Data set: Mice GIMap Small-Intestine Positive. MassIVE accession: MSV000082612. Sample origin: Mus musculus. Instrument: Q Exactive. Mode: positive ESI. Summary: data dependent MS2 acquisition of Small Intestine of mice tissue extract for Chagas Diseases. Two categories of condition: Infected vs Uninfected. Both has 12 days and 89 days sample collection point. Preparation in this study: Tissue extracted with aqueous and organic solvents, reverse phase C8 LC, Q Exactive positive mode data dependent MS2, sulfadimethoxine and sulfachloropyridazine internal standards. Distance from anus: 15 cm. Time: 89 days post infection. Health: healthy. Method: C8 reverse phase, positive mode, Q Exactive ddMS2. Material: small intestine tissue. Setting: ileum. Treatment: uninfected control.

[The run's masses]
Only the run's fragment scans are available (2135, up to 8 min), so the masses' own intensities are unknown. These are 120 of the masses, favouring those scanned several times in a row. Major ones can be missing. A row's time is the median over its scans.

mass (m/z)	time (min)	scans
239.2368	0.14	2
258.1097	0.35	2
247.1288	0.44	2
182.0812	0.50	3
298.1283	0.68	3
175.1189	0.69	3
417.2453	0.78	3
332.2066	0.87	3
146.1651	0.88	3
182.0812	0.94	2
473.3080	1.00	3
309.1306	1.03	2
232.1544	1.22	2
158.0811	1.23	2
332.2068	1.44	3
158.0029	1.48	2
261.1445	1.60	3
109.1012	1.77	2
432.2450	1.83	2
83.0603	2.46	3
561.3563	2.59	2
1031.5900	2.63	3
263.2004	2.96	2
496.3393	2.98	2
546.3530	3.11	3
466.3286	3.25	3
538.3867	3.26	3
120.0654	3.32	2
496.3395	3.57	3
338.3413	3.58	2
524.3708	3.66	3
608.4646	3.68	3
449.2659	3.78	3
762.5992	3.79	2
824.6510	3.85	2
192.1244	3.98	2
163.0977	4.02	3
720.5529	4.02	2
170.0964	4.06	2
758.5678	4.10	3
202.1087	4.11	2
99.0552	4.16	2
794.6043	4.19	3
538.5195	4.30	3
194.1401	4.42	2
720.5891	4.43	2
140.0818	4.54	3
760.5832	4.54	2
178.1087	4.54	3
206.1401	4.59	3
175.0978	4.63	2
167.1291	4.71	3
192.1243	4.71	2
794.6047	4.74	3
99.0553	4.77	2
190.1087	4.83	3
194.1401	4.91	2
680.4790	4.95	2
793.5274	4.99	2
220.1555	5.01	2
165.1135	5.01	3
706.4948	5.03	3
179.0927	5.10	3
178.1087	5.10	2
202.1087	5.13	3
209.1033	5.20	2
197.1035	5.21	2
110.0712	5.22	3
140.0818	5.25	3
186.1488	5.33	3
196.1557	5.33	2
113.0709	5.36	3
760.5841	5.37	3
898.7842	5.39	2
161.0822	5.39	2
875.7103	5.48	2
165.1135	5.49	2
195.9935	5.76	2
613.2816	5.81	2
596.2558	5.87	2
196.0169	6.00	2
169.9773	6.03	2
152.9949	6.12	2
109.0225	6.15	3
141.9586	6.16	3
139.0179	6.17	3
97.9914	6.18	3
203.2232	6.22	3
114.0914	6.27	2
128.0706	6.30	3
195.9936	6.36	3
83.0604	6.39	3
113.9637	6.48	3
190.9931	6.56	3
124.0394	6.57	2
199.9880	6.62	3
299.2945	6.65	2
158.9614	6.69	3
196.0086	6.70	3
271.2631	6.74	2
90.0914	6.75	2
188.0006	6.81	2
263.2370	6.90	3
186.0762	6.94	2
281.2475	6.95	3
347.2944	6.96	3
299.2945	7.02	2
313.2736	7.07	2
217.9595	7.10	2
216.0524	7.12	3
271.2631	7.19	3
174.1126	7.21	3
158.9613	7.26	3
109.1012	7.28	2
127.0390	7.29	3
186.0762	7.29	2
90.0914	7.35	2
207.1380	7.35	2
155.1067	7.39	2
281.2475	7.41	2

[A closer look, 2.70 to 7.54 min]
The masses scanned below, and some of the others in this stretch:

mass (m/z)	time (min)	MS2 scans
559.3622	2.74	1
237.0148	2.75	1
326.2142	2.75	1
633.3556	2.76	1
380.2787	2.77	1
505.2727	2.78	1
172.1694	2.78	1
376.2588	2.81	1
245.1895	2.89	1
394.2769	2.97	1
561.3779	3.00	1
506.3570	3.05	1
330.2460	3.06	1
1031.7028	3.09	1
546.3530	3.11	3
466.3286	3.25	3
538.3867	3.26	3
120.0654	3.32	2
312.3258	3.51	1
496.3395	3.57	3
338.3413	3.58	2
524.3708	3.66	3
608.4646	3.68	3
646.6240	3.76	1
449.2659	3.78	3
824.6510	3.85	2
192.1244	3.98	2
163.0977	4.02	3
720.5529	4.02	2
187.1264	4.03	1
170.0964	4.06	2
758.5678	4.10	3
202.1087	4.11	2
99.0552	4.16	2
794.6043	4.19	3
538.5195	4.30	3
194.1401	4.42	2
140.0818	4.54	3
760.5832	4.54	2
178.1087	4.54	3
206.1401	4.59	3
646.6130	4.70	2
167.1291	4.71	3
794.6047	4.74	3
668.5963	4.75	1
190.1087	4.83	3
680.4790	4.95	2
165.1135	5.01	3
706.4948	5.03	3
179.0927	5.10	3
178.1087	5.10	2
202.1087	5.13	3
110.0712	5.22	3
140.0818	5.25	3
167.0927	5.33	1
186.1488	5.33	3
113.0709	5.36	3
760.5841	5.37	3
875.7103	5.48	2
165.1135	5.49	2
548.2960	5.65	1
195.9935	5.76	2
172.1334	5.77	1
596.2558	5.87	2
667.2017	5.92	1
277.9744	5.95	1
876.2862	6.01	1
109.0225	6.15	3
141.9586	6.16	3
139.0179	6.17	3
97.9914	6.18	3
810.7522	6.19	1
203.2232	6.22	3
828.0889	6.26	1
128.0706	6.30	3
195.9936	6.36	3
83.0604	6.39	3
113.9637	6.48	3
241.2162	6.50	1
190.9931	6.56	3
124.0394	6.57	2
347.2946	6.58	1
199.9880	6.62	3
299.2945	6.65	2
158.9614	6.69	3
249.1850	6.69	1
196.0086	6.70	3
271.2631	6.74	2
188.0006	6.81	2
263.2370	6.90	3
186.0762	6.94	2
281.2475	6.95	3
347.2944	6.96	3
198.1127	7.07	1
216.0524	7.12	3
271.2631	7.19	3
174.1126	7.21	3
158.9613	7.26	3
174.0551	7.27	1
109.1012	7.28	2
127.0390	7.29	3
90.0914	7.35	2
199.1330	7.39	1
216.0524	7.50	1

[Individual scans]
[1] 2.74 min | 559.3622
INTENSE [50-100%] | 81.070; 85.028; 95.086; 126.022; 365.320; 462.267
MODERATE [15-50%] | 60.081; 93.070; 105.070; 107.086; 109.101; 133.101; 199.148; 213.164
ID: Small ions: 133.101 C10H13+, 109.101 C8H13+, 107.086 C8H11+, 105.070 C8H9+, 95.086 C7H11+, 93.070 C7H9+, 85.028 C4H5O2+, 81.070 C6H9+, 60.081 C3H10N+. Commonly read as 85.028 (the acylcarnitine marker), though other structures fit. Formula: undetermined. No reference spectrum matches.

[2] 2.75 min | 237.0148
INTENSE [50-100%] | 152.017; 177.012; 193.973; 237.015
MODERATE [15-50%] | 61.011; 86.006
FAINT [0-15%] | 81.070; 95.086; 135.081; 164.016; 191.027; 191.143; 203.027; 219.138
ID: [M+H]+ of C10H8N2OS2; best candidate, uncertain: 2-(4,5-dihydro-1,3-thiazol-2-yl)-1,3-benzothiazol-6-ol, Oc1ccc2nc(C3=NCCS3)sc2c1. Confidence 0.51.
Fragment ions: 61.011 C2H5S+ | 86.006 C3H4NS+ | 152.017 C7H6NOS+ loss of C3H3NS | 164.016 C8H6NOS+ loss of C2H3NS | 177.012 C8H5N2OS+ loss of C2H4S | 191.027 C9H7N2OS+ loss of CH2S | 203.027 C10H7N2OS+ loss of H2S | 237.015 C10H9N2OS2+ precursor
Ranked candidates for C10H8N2OS2 [M+H]+: 2-(4,5-dihydro-1,3-thiazol-2-yl)-1,3-benzothiazol-6-ol, Oc1ccc2nc(C3=NCCS3)sc2c1 (0.51) | 2-(4,5-dihydro-1,3-thiazol-2-yl)-1,2-benzothiazol-3-one, O=c1c2ccccc2sn1C1=NCCS1 (0.04) | 2-(4,5-dihydro-1,3-thiazol-2-yl)-1,3-benzothiazol-4-ol, Oc1cccc2sc(C3=NCCS3)nc12 (0.04) | not listed (0.41)

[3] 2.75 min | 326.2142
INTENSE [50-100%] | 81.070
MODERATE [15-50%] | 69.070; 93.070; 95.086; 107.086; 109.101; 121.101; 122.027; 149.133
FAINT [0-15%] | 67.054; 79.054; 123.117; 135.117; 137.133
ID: Likely S-farnesylcysteine, CC(C)=CCCC(C)=CCCC(C)=CCSCC(N)C(=O)O (C18H31NO2S, [M+H]+). Confidence 0.70.
Fragment ions: 67.054 C5H7+ | 69.070 C5H9+ | 79.054 C6H7+ | 81.070 C6H9+ | 93.070 C7H9+ | 95.086 C7H11+ | 107.086 C8H11+ | 109.101 C8H13+ | 121.101 C9H13+ | 122.027 C3H8NO2S+ | 123.117 C9H15+ | 135.117 C10H15+ | 137.133 C10H17+ | 149.133 C11H17+
Ranked candidates for C18H31NO2S [M+H]+: S-farnesylcysteine, CC(C)=CCCC(C)=CCCC(C)=CCSCC(N)C(=O)O (0.70) | CC(C)=CCCC(C)=CCCC(C)=CCNC(CS)C(=O)O (0.08) | not listed (0.22)

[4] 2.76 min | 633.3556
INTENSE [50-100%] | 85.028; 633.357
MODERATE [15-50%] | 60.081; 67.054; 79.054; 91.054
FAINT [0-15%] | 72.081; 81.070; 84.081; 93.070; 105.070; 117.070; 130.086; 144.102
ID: Small ions: 144.102 C7H14NO2+, 130.086 C6H12NO2+, 117.070 C9H9+, 105.070 C8H9+, 93.070 C7H9+, 91.054 C7H7+, 85.028 C4H5O2+, 84.081 C5H10N+, 81.070 C6H9+, 79.054 C6H7+, 72.081 C4H10N+, 67.054 C5H7+, 60.081 C3H10N+. Commonly read as 91.054 (benzyl or tropylium), 85.028 (the acylcarnitine marker), though other structures fit. Formula candidates: C34H53N2O7S+, score 0.23. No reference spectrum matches.

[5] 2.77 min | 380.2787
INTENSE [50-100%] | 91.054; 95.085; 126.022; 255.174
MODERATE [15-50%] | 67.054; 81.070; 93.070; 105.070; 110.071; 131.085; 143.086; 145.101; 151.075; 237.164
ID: Tentative composition C22H38NO4+. This scan alone may not settle the call. Confidence 0.85.
Fragment ions: 67.054 C5H7+ | 81.070 C6H9+ | 91.054 C7H7+ | 93.070 C7H9+ | 95.085 C7H11+ | 105.070 C8H9+ | 131.085 C10H11+ | 143.086 C11H11+ | 145.101 C11H13+ | 151.075 C9H11O2+

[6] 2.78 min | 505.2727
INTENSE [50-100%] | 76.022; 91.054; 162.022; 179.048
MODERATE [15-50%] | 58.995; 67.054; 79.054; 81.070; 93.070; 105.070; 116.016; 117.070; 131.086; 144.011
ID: Tentative composition C27H41N2O5S+. Confidence 0.64.
Fragment ions: 58.995 C2H3S+ | 67.054 C5H7+ | 76.022 C2H6NS+ | 79.054 C6H7+ | 81.070 C6H9+ | 91.054 C7H7+ | 93.070 C7H9+ | 105.070 C8H9+ | 116.016 C4H6NOS+ | 117.070 C9H9+ | 131.086 C10H11+ | 144.011 C5H6NO2S+ | 162.022 C5H8NO3S+

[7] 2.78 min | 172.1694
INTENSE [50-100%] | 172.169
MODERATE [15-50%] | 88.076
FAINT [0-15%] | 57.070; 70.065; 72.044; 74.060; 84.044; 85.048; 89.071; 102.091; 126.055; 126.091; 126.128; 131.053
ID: Likely formula C10H21NO ([M+H]+, ion C10H22NO+). Confidence 0.97.
Fragment ions: 57.070 C4H9+ | 70.065 C4H8N+ | 72.044 C3H6NO+ | 74.060 C3H8NO+ loss of C7H14 | 88.076 C4H10NO+ loss of C6H12 | 102.091 C5H12NO+ loss of C5H10 | 126.128 C8H16N+ loss of C2H6O | 172.169 C10H22NO+ precursor
Ranked candidates for C10H21NO [M+H]+: Decanamide, CCCCCCCCCC(N)=O (0.45) | not listed (0.55)

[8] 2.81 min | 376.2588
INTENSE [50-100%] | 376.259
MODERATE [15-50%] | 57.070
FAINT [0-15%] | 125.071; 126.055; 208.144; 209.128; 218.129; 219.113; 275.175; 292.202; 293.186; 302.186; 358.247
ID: Likely CC(C)(C)C(=O)Nc1cc(NC(=O)C(C)(C)C)cc(NC(=O)C(C)(C)C)c1 (C21H33N3O3, [M+H]+). Confidence 0.75.
Fragment ions: 57.070 C4H9+ | 125.071 C6H9N2O+ | 126.055 C6H8NO2+ | 208.144 C11H18N3O+ | 209.128 C11H17N2O2+ | 218.129 C12H16N3O+ | 219.113 C12H15N2O2+ | 275.175 C16H23N2O2+ | 292.202 C16H26N3O2+ loss of C5H8O | 293.186 C16H25N2O3+ loss of C5H9N | 302.186 C17H24N3O2+ loss of C4H10O | 376.259 C21H34N3O3+ precursor
Ranked candidates for C21H33N3O3 [M+H]+: CC(C)(C)C(=O)Nc1cc(NC(=O)C(C)(C)C)cc(NC(=O)C(C)(C)C)c1 (0.75) | not listed (0.25)

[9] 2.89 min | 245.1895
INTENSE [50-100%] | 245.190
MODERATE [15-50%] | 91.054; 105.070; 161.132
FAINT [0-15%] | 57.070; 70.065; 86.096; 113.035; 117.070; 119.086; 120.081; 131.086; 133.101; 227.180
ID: Precursor loses H2O to 227.180. Small ions: 161.132 C12H17+, 133.101 C10H13+, 131.086 C10H11+, 119.086 C9H11+, 117.070 C9H9+, 105.070 C8H9+, 91.054 C7H7+, 57.070 C4H9+. Commonly read as 91.054 (benzyl or tropylium), though other structures fit. Formula: undetermined. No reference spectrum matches.

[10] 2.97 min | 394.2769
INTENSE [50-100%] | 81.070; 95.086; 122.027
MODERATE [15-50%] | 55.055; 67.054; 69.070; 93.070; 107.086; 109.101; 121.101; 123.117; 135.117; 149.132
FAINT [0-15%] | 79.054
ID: [M+H]+ of C23H39NO2S; best candidate, uncertain: S-geranylgeranyl-cysteine, CC(C)=CCCC(C)=CCCC(C)=CCCC(C)=CCSCC(N)C(=O)O. Confidence 0.58. Class: Prenol lipids.
Fragment ions: 55.055 C4H7+ | 67.054 C5H7+ | 69.070 C5H9+ | 79.054 C6H7+ | 81.070 C6H9+ | 93.070 C7H9+ | 95.086 C7H11+ | 107.086 C8H11+ | 109.101 C8H13+ | 121.101 C9H13+ | 122.027 C3H8NO2S+ | 123.117 C9H15+ | 135.117 C10H15+ | 149.132 C11H17+
Ranked candidates for C23H39NO2S [M+H]+: S-geranylgeranyl-cysteine, CC(C)=CCCC(C)=CCCC(C)=CCCC(C)=CCSCC(N)C(=O)O (0.58) | CC(C)=CCCC(C)=CCC(C=C(C)CCC=C(C)C)SCC(N)C(=O)O (0.06) | CC(C)=CCCC(C)=CCCC(C)=CCCC(C)=CCNC(CS)C(=O)O (0.05) | CC(C)=CCCC(C)=CCCC(C)=CCCC(C)=CCOC(=O)C(N)CS (0.03) | not listed (0.28)

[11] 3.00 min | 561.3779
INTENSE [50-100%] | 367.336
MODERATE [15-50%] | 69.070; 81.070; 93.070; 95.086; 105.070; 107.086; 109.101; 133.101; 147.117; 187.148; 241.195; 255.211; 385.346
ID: Precursor loses C6H8O6 to 385.346. Small ions: 147.117 C11H15+, 133.101 C10H13+, 109.101 C8H13+, 107.086 C8H11+, 105.070 C8H9+, 95.086 C7H11+, 93.070 C7H9+, 81.070 C6H9+, 69.070 C5H9+. Formula: undetermined. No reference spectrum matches.

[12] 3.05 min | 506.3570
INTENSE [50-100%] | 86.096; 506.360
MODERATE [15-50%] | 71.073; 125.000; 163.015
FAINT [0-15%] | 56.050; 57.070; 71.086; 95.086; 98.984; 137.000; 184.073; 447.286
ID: Small ions: 86.096 C5H12N+, 71.086 C5H11+, 57.070 C4H9+. Formula: undetermined. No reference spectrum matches.

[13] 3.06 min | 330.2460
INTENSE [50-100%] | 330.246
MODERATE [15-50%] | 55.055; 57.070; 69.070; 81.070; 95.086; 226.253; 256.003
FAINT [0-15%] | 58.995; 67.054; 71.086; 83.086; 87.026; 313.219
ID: Likely formula C18H35NO2S ([M+H]+, ion C18H36NO2S+). Confidence 0.93.
Fragment ions: 55.055 C4H7+ | 57.070 C4H9+ | 58.995 C2H3S+ | 67.054 C5H7+ | 69.070 C5H9+ | 71.086 C5H11+ | 81.070 C6H9+ | 83.086 C6H11+ | 87.026 C4H7S+ | 95.086 C7H11+ | 226.253 C15H32N+ | 313.219 C18H33O2S+ loss of NH3 | 330.246 C18H36NO2S+ precursor
Ranked candidates for C18H35NO2S [M+H]+: CCCCCCCCCCCCCCC1NC(C(=O)O)CS1 (in silico) (0.21) | not listed (0.79)

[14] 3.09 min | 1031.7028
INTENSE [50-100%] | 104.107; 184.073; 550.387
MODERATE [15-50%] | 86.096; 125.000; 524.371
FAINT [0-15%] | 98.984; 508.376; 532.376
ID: Small ions: 104.107 C5H14NO+, 86.096 C5H12N+. Commonly read as 104.107 (choline), though other structures fit. Formula: undetermined. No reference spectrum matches.

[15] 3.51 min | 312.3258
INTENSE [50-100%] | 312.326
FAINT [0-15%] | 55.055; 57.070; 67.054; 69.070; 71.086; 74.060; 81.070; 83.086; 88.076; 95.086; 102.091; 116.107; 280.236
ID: Tentatively Icosanamide, CCCCCCCCCCCCCCCCCCCC(N)=O or a related isomer (C20H41NO, [M+H]+). Confidence 0.53.
Fragment ions: 55.055 C4H7+ | 57.070 C4H9+ | 67.054 C5H7+ | 69.070 C5H9+ | 71.086 C5H11+ | 74.060 C3H8NO+ | 81.070 C6H9+ | 83.086 C6H11+ | 88.076 C4H10NO+ | 95.086 C7H11+ | 102.091 C5H12NO+ | 116.107 C6H14NO+ | 312.326 C20H42NO+ precursor
Ranked candidates for C20H41NO [M+H]+: Icosanamide, CCCCCCCCCCCCCCCCCCCC(N)=O (0.35) | not listed (0.65)

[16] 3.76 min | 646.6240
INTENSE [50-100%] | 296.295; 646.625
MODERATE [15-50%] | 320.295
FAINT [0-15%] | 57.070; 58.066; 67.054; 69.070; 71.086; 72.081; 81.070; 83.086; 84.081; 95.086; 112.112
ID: Formula candidates: C41H80N3O2+, score 0.55. If right, neutral C41H79N3O2, [M+H]+. If C41H80N3O2+: assigned ions: 320.295 C21H38NO+, 296.295 C19H38NO+, 112.112 C7H14N+, 95.086 C7H11+, 84.081 C5H10N+, 83.086 C6H11+, 81.070 C6H9+, 72.081 C4H10N+, 71.086 C5H11+, 69.070 C5H9+, 67.054 C5H7+, 58.066 C3H8N+, 57.070 C4H9+. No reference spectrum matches.

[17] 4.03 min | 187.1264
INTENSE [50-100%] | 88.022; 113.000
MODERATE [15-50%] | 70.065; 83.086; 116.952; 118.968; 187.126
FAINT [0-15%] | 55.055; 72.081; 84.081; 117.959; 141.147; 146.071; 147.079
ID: Tentative composition C9H19N2S+.

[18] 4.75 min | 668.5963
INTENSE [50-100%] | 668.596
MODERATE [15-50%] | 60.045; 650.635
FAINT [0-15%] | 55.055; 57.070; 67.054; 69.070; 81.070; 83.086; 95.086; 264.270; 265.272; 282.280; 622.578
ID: A weak lead: Cer 42:3;O2, C42H79NO3, [M+Na]+. This scan alone may not settle the call. Confidence 0.67.
Fragment ions: 55.055 C4H7+ | 57.070 C4H9+ | 60.045 C2H6NO+ | 67.054 C5H7+ | 69.070 C5H9+ | 81.070 C6H9+ | 83.086 C6H11+ | 95.086 C7H11+ | 282.280 C18H36NO+ | 668.596 C42H79NNaO3+ precursor

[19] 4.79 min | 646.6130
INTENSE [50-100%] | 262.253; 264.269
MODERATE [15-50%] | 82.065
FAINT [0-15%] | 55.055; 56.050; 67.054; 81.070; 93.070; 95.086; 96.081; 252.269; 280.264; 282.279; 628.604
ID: Appears at about the same time as scan 18, and the two masses fit one molecule, C42H79NO3, as [M+Na]+ there and [M+H]+ here. Lipid: Cer 42:3;O2 (C42H79NO3, [M+H]+).
Fragment ions: 55.055 C4H7+ | 56.050 C3H6N+ | 67.054 C5H7+ | 81.070 C6H9+ | 82.065 C5H8N+ | 93.070 C7H9+ | 95.086 C7H11+ | 96.081 C6H10N+ | 252.269 C17H34N+ | 262.253 C18H32N+ | 264.269 C18H34N+ | 280.264 C18H34NO+ | 282.279 C18H36NO+ | 628.604 C42H78NO2+ loss of H2O

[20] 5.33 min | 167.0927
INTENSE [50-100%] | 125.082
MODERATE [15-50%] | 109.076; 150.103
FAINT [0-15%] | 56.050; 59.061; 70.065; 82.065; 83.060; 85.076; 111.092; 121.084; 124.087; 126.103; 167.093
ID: Likely formula C7H10N4O ([M+H]+, ion C7H11N4O+). Confidence 0.88.
Fragment ions: 56.050 C3H6N+ | 59.061 C2H7N2+ | 70.065 C4H8N+ loss of C3H3N3O | 82.065 C5H8N+ loss of C2H3N3O | 83.060 C4H7N2+ loss of C3H4N2O | 85.076 C4H9N2+ loss of C3H2N2O | 109.076 C6H9N2+ loss of CH2N2O | 111.092 C6H11N2+ loss of CN2O | 124.087 C6H10N3+ loss of HNCO | 125.082 C5H9N4+ loss of C2H2O | 167.093 C7H11N4O+ precursor
Ranked candidates for C7H10N4O [M+H]+: CC(=O)Nc1nc(C)nc(C)n1 (in silico) (0.09) | CC(=O)Nc1nnc(C)c(C)n1 (in silico) (0.05) | N-(4-amino-2-methylpyrimidin-5-yl)acetamide, CC(=O)Nc1cnc(C)nc1N (0.04) | not listed (0.82)

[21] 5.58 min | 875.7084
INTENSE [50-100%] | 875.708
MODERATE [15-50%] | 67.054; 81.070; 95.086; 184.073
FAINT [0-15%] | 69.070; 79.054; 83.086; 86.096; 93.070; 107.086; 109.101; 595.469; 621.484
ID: Small ions: 109.101 C8H13+, 107.086 C8H11+, 95.086 C7H11+, 93.070 C7H9+, 86.096 C5H12N+, 83.086 C6H11+, 81.070 C6H9+, 79.054 C6H7+, 69.070 C5H9+, 67.054 C5H7+. Formula: undetermined. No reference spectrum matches.

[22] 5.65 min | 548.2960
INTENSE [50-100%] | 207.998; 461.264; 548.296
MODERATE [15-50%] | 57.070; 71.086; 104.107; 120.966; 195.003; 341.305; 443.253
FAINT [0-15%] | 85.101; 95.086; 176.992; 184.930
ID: Probably LPS 18:0, C24H48NO9P, as [M+Na]+. Confidence 0.83.
Fragment ions: 57.070 C4H9+ | 71.086 C5H11+ | 85.101 C6H13+ | 95.086 C7H11+ | 104.107 C5H14NO+ | 176.992 C3H7NaO5P+ | 195.003 C3H9NaO6P+ | 207.998 C3H8NNaO6P+ | 341.305 C21H41O3+ | 443.253 C21H41NaO6P+ | 461.264 C21H43NaO7P+ loss of C3H5NO2 | 548.296 C24H48NNaO9P+ precursor

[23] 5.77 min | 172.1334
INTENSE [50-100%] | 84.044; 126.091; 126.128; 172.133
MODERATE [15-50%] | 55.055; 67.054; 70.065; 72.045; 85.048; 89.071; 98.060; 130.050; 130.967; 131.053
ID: Likely formula C9H17NO2 ([M+H]+, ion C9H18NO2+). Confidence 0.76.
Fragment ions: 55.055 C4H7+ | 67.054 C5H7+ | 70.065 C4H8N+ | 72.045 C3H6NO+ | 84.044 C4H6NO+ loss of C5H12O | 98.060 C5H8NO+ loss of C4H10O | 126.091 C7H12NO+ loss of C2H6O | 126.128 C8H16N+ loss of CH2O2 | 172.133 C9H18NO2+ precursor

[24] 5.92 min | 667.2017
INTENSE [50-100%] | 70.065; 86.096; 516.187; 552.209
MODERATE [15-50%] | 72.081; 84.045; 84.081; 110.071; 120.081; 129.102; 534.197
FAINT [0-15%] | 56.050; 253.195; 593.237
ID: Small ions: 120.081 C8H10N+, 110.071 C5H8N3+, 86.096 C5H12N+, 84.081 C5H10N+, 84.045 C4H6NO+, 72.081 C4H10N+, 70.065 C4H8N+, 56.050 C3H6N+. Commonly read as 120.081 (phenylalanine immonium), 110.071 (histidine immonium), 86.096 (leucine or isoleucine immonium), though other structures fit. Formula: undetermined. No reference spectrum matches.

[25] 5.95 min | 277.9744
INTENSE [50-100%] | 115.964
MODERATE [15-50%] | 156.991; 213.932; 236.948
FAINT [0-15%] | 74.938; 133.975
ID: Likely inorganic or metal-containing ion. Confidence 0.80.

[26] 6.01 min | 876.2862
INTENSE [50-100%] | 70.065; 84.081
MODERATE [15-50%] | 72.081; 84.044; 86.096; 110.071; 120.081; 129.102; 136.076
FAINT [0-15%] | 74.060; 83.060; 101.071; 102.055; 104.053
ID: Small ions: 136.076 C8H10NO+, 129.102 C6H13N2O+, 120.081 C8H10N+, 110.071 C5H8N3+, 102.055 C4H8NO2+, 101.071 C4H9N2O+, 86.096 C5H12N+, 84.081 C5H10N+, 84.044 C4H6NO+, 83.060 C4H7N2+, 74.060 C3H8NO+, 72.081 C4H10N+, 70.065 C4H8N+. Commonly read as 136.076 (tyrosine immonium), 120.081 (phenylalanine immonium), 110.071 (histidine immonium), though other structures fit. Formula: undetermined. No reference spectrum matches.

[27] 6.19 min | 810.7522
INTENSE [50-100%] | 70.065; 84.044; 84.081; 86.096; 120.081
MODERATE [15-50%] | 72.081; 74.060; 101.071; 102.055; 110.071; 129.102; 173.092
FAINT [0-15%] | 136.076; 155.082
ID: Small ions: 173.092 C7H13N2O3+, 155.082 C7H11N2O2+, 136.076 C8H10NO+, 129.102 C6H13N2O+, 120.081 C8H10N+, 110.071 C5H8N3+, 102.055 C4H8NO2+, 101.071 C4H9N2O+, 86.096 C5H12N+, 84.081 C5H10N+, 84.044 C4H6NO+, 74.060 C3H8NO+, 72.081 C4H10N+, 70.065 C4H8N+. Commonly read as 120.081 (phenylalanine immonium), 110.071 (histidine immonium), 86.096 (leucine or isoleucine immonium), though other structures fit. Formula: undetermined. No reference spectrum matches.

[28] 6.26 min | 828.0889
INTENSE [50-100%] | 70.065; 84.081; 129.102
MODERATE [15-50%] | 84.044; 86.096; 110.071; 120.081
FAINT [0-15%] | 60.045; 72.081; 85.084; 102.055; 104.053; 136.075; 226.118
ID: Small ions: 136.075 C8H10NO+, 129.102 C6H13N2O+, 120.081 C8H10N+, 110.071 C5H8N3+, 102.055 C4H8NO2+, 86.096 C5H12N+, 84.081 C5H10N+, 84.044 C4H6NO+, 72.081 C4H10N+, 70.065 C4H8N+, 60.045 C2H6NO+. Commonly read as 120.081 (phenylalanine immonium), 110.071 (histidine immonium), 86.096 (leucine or isoleucine immonium), though other structures fit. Formula: undetermined. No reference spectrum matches.

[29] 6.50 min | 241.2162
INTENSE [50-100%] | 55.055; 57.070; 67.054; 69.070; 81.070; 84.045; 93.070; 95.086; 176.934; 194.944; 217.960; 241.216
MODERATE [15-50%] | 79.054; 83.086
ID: Small ions: 95.086 C7H11+, 83.086 C6H11+, 81.070 C6H9+, 69.070 C5H9+, 67.054 C5H7+, 57.070 C4H9+, 55.055 C4H7+. Formula: undetermined. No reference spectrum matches.

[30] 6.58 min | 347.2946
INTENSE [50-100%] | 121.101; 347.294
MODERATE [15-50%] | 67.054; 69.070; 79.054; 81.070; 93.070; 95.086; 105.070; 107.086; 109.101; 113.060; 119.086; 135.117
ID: A weak lead: FA 22:4 methyl ester, C23H38O2, [M+H]+. Confidence 0.59.
Fragment ions: 67.054 C5H7+ | 69.070 C5H9+ | 79.054 C6H7+ | 81.070 C6H9+ | 93.070 C7H9+ | 95.086 C7H11+ | 105.070 C8H9+ | 107.086 C8H11+ | 109.101 C8H13+ | 113.060 C6H9O2+ | 119.086 C9H11+ | 121.101 C9H13+ | 135.117 C10H15+ | 347.294 C23H39O2+ precursor

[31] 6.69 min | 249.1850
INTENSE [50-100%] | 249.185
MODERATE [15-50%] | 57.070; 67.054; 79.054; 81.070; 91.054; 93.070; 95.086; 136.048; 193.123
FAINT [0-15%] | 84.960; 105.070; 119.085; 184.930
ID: Precursor loses C4H8 to 193.123. Small ions: 119.085 C9H11+, 105.070 C8H9+, 95.086 C7H11+, 93.070 C7H9+, 91.054 C7H7+, 81.070 C6H9+, 79.054 C6H7+, 67.054 C5H7+, 57.070 C4H9+. Commonly read as 91.054 (benzyl or tropylium), though other structures fit. Formula: undetermined. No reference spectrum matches.

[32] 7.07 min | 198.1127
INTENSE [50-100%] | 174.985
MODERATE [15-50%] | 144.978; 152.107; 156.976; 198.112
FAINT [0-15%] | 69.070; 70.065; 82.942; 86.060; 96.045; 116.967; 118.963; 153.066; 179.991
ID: Tentative composition C10H16NO3+. Another ion of the same compound would help confirm this. Much of the strong signal is not assigned to this ion.

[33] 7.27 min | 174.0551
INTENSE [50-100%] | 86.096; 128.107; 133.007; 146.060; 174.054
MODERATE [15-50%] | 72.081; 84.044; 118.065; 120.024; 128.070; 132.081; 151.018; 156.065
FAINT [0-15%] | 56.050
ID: Tentative composition C10H8NO2+. Much of the strong signal is not assigned to this ion.

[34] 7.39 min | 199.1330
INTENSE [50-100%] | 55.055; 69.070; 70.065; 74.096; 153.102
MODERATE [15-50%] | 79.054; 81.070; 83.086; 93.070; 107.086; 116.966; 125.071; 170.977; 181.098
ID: Small ions: 125.071 C6H9N2O+, 107.086 C8H11+, 93.070 C7H9+, 83.086 C6H11+, 81.070 C6H9+, 79.054 C6H7+, 74.096 C4H12N+, 69.070 C5H9+, 55.055 C4H7+. Formula: undetermined. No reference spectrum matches.

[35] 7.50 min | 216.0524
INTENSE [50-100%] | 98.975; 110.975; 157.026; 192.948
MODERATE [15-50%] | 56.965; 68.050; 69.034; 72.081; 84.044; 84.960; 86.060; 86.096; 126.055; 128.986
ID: Small ions: 126.055 C6H8NO2+, 86.060 C4H8NO+, 84.044 C4H6NO+, 72.081 C4H10N+, 69.034 C4H5O+, 68.050 C4H6N+. Commonly read as 84.044 (glutamate or glutamine fragment), though other structures fit. Formula: undetermined. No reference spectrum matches.

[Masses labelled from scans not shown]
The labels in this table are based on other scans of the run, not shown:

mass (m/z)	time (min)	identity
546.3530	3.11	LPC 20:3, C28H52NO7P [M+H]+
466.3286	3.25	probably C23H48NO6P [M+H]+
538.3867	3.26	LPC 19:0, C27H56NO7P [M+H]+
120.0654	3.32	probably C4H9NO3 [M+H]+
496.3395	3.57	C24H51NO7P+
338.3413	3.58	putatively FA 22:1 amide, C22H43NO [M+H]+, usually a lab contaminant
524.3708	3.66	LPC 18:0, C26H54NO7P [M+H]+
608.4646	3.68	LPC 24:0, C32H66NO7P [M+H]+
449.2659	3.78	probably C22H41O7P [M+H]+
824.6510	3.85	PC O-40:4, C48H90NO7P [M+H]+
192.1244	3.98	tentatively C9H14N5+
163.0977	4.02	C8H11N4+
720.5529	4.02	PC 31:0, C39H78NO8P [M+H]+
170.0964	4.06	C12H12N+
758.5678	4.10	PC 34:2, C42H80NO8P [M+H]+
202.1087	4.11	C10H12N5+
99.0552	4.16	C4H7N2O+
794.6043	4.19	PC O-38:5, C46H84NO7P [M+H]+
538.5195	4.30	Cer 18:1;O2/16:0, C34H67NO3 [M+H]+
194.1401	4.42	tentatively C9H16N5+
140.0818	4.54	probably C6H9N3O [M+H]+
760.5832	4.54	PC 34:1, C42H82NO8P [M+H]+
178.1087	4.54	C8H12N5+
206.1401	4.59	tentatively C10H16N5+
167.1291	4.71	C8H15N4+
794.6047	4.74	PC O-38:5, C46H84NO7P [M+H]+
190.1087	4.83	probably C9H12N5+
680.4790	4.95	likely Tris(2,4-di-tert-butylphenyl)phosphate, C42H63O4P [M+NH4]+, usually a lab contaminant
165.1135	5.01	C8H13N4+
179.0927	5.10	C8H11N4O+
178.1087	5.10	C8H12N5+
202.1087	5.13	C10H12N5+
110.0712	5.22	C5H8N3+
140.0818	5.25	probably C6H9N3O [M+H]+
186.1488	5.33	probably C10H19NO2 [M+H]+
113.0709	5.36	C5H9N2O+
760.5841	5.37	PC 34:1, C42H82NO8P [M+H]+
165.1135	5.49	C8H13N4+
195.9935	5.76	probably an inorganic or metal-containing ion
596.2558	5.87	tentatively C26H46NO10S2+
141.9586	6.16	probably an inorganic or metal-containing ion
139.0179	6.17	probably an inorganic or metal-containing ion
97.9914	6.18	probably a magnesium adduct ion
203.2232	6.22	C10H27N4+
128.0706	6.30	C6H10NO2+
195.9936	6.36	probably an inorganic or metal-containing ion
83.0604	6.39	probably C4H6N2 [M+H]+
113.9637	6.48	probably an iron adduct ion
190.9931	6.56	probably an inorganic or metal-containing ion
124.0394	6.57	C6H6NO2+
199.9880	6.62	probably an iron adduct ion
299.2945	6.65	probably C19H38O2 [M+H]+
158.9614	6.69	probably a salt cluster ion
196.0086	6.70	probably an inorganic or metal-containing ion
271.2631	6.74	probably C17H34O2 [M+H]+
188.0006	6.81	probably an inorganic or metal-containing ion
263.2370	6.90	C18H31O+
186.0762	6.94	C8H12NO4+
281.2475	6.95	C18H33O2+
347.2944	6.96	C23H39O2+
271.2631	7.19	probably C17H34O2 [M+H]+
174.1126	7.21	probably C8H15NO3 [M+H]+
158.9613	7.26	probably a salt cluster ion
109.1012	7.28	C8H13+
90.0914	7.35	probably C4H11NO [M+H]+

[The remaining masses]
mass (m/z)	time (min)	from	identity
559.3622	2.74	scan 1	unassigned
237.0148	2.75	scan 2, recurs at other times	tentatively 2-(4,5-dihydro-1,3-thiazol-2-yl)-1,3-benzothiazol-6-ol, C10H8N2OS2 [M+H]+ (perhaps background, or a peak's tail)
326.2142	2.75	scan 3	likely S-farnesylcysteine, C18H31NO2S [M+H]+
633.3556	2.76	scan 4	unassigned
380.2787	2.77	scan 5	tentatively C22H38NO4+
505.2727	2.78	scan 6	tentatively C27H41N2O5S+
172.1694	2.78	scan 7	probably C10H21NO [M+H]+
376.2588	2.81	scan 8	likely CC(C)(C)C(=O)Nc1cc(NC(=O)C(C)(C)C)cc(NC(=O)C(C)(C)C)c1, C21H33N3O3 [M+H]+, usually a lab contaminant
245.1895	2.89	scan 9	unassigned
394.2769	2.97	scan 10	tentatively S-geranylgeranyl-cysteine, C23H39NO2S [M+H]+
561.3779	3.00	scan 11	unassigned
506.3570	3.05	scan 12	unassigned
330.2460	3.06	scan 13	probably C18H35NO2S [M+H]+
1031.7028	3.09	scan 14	unassigned
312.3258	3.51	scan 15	tentatively Icosanamide or an isomer, C20H41NO [M+H]+
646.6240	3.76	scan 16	unassigned
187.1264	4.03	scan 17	tentatively C9H19N2S+
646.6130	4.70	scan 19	Cer 42:3;O2, C42H79NO3 [M+H]+
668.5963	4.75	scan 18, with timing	probably [M+Na]+ of the molecule that gives 646.6130 (Cer 42:3;O2)
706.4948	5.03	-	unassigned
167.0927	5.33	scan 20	probably C7H10N4O [M+H]+
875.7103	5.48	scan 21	unassigned
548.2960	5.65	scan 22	likely LPS 18:0, C24H48NO9P [M+Na]+
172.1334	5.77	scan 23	probably C9H17NO2 [M+H]+
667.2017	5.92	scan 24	unassigned
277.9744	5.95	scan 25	probably an inorganic or metal-containing ion
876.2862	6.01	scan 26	unassigned
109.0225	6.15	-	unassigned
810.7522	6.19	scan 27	unassigned
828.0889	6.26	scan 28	unassigned
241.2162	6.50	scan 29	unassigned
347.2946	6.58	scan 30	tentatively FA 22:4 methyl ester, C23H38O2 [M+H]+
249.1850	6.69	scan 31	unassigned
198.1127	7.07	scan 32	tentatively C10H16NO3+ (the spectrum may be mixed)
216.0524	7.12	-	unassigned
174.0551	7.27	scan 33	tentatively C10H8NO2+ (the spectrum may be mixed)
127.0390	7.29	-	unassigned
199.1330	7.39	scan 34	unassigned
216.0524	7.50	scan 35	unassigned

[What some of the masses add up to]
- At 4.70 min, 2 masses probably come from one molecule, Cer 42:3;O2 (C42H79NO3): 646.6130 [M+H]+ and 668.5963 [M+Na]+.